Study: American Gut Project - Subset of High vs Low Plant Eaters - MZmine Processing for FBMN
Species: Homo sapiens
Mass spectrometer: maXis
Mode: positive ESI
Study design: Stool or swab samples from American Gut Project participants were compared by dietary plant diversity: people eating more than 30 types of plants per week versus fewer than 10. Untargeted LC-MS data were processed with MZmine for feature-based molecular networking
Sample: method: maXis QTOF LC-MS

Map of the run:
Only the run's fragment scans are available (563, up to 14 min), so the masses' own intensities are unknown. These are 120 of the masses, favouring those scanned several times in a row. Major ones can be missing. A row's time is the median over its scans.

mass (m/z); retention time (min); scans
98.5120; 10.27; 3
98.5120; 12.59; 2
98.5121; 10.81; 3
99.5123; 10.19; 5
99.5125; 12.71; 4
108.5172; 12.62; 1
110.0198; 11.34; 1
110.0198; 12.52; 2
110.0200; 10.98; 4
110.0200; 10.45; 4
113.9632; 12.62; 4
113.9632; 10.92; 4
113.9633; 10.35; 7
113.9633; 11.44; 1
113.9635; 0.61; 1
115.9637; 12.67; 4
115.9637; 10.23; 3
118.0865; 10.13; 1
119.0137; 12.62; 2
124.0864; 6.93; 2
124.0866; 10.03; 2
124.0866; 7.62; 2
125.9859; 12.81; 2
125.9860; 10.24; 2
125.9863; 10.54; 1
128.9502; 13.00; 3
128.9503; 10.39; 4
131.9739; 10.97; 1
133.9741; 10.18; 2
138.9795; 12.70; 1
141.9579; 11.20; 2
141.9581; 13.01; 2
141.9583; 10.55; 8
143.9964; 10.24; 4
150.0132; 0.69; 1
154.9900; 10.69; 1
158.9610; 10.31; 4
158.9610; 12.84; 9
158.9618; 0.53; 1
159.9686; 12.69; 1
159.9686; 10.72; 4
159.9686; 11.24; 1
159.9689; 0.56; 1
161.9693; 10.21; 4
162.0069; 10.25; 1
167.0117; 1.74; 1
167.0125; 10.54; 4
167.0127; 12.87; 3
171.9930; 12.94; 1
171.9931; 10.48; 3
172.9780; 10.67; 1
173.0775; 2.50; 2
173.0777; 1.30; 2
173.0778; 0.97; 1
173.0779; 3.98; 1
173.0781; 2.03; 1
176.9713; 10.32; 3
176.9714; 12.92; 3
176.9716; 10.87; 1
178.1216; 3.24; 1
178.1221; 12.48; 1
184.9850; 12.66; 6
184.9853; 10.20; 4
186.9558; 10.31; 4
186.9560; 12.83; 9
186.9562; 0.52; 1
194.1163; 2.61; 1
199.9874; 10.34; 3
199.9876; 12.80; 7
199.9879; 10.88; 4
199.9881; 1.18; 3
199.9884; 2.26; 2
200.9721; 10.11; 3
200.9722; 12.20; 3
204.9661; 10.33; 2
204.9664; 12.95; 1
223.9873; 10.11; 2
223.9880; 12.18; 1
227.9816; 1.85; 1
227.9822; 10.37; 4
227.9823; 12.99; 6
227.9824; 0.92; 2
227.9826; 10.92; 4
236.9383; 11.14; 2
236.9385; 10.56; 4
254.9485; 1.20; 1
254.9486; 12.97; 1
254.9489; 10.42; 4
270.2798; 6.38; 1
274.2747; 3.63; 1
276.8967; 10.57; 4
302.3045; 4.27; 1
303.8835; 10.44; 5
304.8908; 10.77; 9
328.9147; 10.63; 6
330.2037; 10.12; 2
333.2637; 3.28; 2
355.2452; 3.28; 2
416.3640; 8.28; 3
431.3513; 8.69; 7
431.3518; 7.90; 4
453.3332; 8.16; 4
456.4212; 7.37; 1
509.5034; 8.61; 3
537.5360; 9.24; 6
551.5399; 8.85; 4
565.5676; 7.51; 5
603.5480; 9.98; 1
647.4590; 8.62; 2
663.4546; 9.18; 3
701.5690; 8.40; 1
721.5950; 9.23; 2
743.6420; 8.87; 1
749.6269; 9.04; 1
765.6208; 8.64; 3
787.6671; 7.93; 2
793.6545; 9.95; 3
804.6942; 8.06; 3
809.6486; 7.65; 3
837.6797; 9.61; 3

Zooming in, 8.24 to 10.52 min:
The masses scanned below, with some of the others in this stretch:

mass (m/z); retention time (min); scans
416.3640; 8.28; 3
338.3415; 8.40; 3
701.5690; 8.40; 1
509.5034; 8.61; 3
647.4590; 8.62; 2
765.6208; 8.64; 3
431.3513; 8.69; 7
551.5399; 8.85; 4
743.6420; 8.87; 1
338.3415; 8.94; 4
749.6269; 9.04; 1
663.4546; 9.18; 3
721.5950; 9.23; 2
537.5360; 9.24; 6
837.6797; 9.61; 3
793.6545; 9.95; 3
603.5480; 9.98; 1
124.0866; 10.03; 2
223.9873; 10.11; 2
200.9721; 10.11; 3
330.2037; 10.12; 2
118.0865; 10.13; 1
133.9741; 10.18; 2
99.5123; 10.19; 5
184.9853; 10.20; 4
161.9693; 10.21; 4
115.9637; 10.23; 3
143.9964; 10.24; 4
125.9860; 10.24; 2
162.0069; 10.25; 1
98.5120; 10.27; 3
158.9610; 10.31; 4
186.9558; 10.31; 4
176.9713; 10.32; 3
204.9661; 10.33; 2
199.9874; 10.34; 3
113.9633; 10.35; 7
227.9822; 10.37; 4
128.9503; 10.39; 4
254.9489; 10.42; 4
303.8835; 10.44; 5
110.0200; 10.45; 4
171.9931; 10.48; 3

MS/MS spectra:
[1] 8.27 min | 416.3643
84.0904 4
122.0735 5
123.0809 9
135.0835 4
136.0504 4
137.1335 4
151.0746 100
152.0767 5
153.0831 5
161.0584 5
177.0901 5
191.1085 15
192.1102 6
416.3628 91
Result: Tentative formulas, best first: C26H46N3O+ 0.09.

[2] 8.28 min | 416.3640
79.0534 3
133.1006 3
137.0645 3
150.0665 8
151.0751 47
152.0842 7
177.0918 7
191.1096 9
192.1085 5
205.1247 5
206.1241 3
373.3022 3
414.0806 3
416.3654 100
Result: Unknown.

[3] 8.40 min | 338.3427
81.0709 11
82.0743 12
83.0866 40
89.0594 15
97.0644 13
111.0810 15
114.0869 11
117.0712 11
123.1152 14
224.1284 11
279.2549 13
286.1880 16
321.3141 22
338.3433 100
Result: Ion formula C22H44NO+; adduct and structure open. A better scan would help confirm this.

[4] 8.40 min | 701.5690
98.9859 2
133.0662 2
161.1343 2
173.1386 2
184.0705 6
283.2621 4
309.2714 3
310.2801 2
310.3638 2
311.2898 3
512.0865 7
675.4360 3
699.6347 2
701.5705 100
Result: No confident match or formula.

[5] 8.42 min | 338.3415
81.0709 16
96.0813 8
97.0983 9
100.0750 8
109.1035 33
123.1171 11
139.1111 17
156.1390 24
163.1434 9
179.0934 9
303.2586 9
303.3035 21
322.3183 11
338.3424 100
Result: Ion formula C22H44NO+; adduct and structure open.

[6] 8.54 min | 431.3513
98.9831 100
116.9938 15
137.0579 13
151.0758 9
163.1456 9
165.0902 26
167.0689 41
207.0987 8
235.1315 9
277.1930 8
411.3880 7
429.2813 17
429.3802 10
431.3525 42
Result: Tentative composition C28H47O3+. Much of the strong signal is not assigned to this ion.

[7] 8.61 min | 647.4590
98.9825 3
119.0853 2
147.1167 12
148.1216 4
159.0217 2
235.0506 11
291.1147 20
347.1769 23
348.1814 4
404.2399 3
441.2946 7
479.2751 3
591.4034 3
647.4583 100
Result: Tentatively Irgafos 168, CC(C)(C)c1ccc(OP(Oc2ccc(C(C)(C)C)cc2C(C)(C)C)Oc2ccc(C(C)(C)C)cc2C(C)(C)C)c(C(C)(C)C)c1 (C42H63O3P, [M+H]+). Class: Benzene and substituted derivatives.
Annotated peaks: 119.0853 C9H11+ | 147.1167 C11H15+ | 235.0506 C12H12O3P+ | 647.4583 C42H64O3P+ precursor
Structure candidates for C42H63O3P [M+H]+, most likely first: 0.65 Irgafos 168, CC(C)(C)c1ccc(OP(Oc2ccc(C(C)(C)C)cc2C(C)(C)C)Oc2ccc(C(C)(C)C)cc2C(C)(C)C)c(C(C)(C)C)c1 | 0.03 tris[2-tert-butyl-4-(2-methylpropyl)phenyl] phosphite, CC(C)Cc1ccc(OP(Oc2ccc(CC(C)C)cc2C(C)(C)C)Oc2ccc(CC(C)C)cc2C(C)(C)C)c(C(C)(C)C)c1 | 0.32 none of these

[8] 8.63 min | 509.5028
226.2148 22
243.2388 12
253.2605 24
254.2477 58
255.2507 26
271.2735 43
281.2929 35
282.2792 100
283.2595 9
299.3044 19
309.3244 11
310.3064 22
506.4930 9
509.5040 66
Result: C32H65N2O2+; most likely C32H64N2O2 as [M+H]+. No structure assigned. Class: Fatty Acyls. A better scan would help confirm this.
Annotated peaks: 226.2148 C14H28NO+ | 254.2477 C16H32NO+ | 271.2735 C16H35N2O+ | 281.2929 C18H37N2+ | 282.2792 C18H36NO+ | 299.3044 C18H39N2O+ | 309.3244 C20H41N2+ | 509.5040 C32H65N2O2+ precursor
Structure candidates for C32H64N2O2 [M+H]+, most likely first: 0.45 N-[2-(tetradecanoylamino)ethyl]hexadecanamide, CCCCCCCCCCCCCCCC(=O)NCCNC(=O)CCCCCCCCCCCCC | 0.55 none of these

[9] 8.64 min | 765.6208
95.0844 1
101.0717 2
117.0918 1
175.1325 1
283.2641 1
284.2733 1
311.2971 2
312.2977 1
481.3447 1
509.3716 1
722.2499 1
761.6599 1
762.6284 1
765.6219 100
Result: No annotation.

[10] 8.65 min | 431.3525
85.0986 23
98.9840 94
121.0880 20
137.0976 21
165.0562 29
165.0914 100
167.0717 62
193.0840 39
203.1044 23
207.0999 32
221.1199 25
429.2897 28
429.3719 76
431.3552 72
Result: Unassigned.

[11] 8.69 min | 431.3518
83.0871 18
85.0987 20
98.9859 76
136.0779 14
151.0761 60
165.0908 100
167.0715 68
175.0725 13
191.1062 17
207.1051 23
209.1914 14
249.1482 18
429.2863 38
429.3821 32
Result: Unknown.

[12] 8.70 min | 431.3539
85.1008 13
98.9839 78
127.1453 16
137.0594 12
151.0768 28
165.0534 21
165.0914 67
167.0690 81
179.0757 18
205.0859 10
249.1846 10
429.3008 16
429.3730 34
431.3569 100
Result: Unknown.

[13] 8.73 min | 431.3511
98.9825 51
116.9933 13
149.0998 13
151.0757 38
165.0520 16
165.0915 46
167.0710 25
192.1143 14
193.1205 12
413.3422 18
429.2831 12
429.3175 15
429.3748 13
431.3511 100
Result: Tentative composition C28H47O3+.

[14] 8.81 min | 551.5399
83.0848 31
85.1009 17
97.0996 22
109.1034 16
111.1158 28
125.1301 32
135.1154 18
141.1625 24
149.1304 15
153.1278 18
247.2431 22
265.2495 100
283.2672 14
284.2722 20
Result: Tentative composition C36H71O3+.

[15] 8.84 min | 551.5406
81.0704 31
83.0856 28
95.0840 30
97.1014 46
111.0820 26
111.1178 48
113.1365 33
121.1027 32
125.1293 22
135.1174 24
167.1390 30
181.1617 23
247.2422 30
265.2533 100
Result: Tentative composition C36H71O3+. A better scan would help confirm this.

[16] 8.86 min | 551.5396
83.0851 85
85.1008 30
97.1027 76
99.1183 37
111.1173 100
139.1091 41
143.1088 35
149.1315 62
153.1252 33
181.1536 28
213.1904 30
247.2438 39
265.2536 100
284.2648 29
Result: Tentative composition C36H71O3+.

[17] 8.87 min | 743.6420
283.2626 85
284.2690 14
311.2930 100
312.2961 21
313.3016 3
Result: Tentative composition C44H87O8+.
Annotated peaks: 283.2626 C18H35O2+ | 311.2930 C20H39O2+
Structure candidates for C44H86O8 [M+H]+, most likely first: 0.45 CCCCCCCCCCCCCCCCCC(=O)OCCOCCOCCOCCOCCOC(=O)CCCCCCCCCCCCCCC | 0.55 none of these

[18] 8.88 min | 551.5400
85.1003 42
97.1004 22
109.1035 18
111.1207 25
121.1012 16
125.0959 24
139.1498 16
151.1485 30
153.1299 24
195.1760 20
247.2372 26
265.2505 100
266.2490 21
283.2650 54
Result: Ion formula C36H71O3+; adduct and structure open.

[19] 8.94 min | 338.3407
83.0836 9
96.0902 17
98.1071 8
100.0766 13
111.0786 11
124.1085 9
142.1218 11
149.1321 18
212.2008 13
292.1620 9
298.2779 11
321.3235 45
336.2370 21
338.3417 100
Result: Tentative composition C22H44NO+. A better scan would help confirm this.

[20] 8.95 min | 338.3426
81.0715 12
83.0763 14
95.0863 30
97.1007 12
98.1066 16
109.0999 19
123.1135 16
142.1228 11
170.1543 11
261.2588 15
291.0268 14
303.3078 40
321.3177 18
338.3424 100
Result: Tentative composition C22H44NO+.

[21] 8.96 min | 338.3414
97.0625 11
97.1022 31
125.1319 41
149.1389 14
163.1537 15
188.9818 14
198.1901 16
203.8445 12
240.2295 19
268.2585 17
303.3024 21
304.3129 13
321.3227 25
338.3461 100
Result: Losses from the precursor: H2O + NH3 to 303.3024.

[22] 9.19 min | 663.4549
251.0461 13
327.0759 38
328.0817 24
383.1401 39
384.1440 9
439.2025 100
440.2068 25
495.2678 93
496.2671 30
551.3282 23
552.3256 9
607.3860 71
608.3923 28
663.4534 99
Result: [M+H]+ of C42H63O4P, probably Tris(2,4-di-tert-butylphenyl)phosphate, CC(C)(C)c1ccc(OP(=O)(Oc2ccc(C(C)(C)C)cc2C(C)(C)C)Oc2ccc(C(C)(C)C)cc2C(C)(C)C)c(C(C)(C)C)c1. Class: Organic phosphoric acids and derivatives.
Annotated peaks: 251.0461 C12H12O4P+ | 327.0759 C18H16O4P+ | 383.1401 C22H24O4P+ | 439.2025 C26H32O4P+ | 495.2678 C30H40O4P+ | 551.3282 C34H48O4P+ | 607.3860 C38H56O4P+ (C4H8 lost) | 663.4534 C42H64O4P+ precursor
Structure candidates for C42H63O4P [M+H]+, most likely first: 0.81 Tris(2,4-di-tert-butylphenyl)phosphate, CC(C)(C)c1ccc(OP(=O)(Oc2ccc(C(C)(C)C)cc2C(C)(C)C)Oc2ccc(C(C)(C)C)cc2C(C)(C)C)c(C(C)(C)C)c1 | 0.19 none of these

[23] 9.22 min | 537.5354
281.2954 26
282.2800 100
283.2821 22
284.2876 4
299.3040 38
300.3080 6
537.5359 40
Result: [M+H]+ of C34H68N2O2; a weak lead is N-[2-(hexadecanoylamino)ethyl]hexadecanamide, CCCCCCCCCCCCCCCC(=O)NCCNC(=O)CCCCCCCCCCCCCCC or something close to it. Class: Fatty Acyls.
Annotated peaks: 281.2954 C18H37N2+ | 282.2800 C18H36NO+ | 299.3040 C18H39N2O+ | 537.5359 C34H69N2O2+ precursor

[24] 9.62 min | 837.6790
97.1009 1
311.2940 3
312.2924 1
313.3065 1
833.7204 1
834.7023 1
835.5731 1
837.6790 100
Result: Tentative composition C48H94NaO9+.

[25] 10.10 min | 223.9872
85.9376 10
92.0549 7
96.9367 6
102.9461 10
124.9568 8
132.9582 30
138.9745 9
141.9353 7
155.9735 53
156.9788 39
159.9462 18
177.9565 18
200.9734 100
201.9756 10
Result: Likely inorganic or metal-containing ion.

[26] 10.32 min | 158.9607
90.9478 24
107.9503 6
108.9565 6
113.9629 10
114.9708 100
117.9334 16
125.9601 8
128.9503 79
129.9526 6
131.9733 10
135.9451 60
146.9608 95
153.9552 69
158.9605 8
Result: Likely inorganic or metal-containing ion.

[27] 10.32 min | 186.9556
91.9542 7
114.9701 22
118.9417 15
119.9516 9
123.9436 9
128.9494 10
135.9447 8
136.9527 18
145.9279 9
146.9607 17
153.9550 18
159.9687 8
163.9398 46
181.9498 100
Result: Likely inorganic or metal-containing ion.

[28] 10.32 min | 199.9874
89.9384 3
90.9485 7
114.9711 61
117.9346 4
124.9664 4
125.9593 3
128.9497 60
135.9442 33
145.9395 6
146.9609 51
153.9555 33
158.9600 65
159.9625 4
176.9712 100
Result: Likely inorganic or metal-containing ion.

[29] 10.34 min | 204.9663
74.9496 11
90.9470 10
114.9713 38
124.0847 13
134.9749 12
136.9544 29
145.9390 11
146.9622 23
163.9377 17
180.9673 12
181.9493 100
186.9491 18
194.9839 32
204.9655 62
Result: Likely inorganic or metal-containing ion.

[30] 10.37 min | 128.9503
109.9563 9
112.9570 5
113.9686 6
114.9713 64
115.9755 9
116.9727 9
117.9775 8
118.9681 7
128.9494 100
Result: Likely inorganic or metal-containing ion.

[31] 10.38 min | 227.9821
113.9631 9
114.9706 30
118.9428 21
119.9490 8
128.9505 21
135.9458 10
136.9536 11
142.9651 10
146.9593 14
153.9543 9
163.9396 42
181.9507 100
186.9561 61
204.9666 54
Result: Likely inorganic or metal-containing ion.

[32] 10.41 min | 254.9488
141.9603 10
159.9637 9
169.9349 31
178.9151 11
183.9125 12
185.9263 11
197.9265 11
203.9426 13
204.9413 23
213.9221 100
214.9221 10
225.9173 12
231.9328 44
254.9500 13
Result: Likely inorganic or metal-containing ion.

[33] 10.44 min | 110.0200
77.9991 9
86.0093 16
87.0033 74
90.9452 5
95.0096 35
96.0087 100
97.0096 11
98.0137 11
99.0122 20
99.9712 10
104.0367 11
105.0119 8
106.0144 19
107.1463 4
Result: Likely inorganic or metal-containing ion. A better scan would help confirm this.

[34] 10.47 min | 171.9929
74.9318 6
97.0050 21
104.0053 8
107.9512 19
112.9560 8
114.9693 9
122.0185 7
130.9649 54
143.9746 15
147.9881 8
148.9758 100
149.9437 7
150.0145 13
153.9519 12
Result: Likely inorganic or metal-containing ion.

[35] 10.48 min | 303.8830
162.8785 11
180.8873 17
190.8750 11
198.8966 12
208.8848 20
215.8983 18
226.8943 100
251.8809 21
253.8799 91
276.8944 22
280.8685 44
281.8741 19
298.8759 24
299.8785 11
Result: Likely inorganic or metal-containing ion.

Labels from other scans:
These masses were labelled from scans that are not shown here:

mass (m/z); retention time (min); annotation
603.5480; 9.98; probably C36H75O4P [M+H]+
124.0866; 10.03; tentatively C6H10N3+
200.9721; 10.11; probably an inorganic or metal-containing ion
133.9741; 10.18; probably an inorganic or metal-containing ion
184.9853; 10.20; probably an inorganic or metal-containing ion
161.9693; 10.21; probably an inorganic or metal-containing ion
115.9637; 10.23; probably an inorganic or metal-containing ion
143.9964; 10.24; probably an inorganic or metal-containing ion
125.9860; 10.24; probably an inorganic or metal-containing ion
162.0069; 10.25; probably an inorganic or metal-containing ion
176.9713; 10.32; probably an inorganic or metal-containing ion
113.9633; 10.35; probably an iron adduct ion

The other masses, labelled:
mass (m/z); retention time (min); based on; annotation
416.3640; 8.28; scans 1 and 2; no label
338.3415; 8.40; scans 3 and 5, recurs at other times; probably C22H44NO+ (perhaps background, or a peak's tail)
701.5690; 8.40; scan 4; no label
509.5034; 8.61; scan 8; probably C32H64N2O2 [M+H]+
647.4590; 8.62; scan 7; tentatively Irgafos 168, C42H63O3P [M+H]+, usually a lab contaminant
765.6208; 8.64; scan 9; no label
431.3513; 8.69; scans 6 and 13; tentatively C28H47O3+ (the spectrum may be mixed)
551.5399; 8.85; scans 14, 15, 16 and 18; tentatively C36H71O3+
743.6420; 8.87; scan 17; tentatively C44H87O8+
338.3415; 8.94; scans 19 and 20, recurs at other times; tentatively C22H44NO+ (perhaps background, or a peak's tail)
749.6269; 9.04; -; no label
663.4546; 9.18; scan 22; likely Tris(2,4-di-tert-butylphenyl)phosphate, C42H63O4P [M+H]+, usually a lab contaminant
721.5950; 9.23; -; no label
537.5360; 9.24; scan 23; tentatively N-[2-(hexadecanoylamino)ethyl]hexadecanamide or an isomer, C34H68N2O2 [M+H]+, usually a lab contaminant
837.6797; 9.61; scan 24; tentatively C48H94NaO9+
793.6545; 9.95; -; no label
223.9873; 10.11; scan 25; probably an inorganic or metal-containing ion
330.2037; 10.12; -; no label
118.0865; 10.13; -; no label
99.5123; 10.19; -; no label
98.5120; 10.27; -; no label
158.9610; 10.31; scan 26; probably an inorganic or metal-containing ion
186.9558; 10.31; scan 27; probably an inorganic or metal-containing ion
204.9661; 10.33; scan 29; probably an inorganic or metal-containing ion
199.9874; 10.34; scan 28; probably an inorganic or metal-containing ion
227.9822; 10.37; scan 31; probably an inorganic or metal-containing ion
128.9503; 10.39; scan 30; probably an inorganic or metal-containing ion
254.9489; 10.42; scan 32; probably an inorganic or metal-containing ion
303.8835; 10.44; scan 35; probably an inorganic or metal-containing ion
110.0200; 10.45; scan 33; probably an inorganic or metal-containing ion
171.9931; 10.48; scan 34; probably an inorganic or metal-containing ion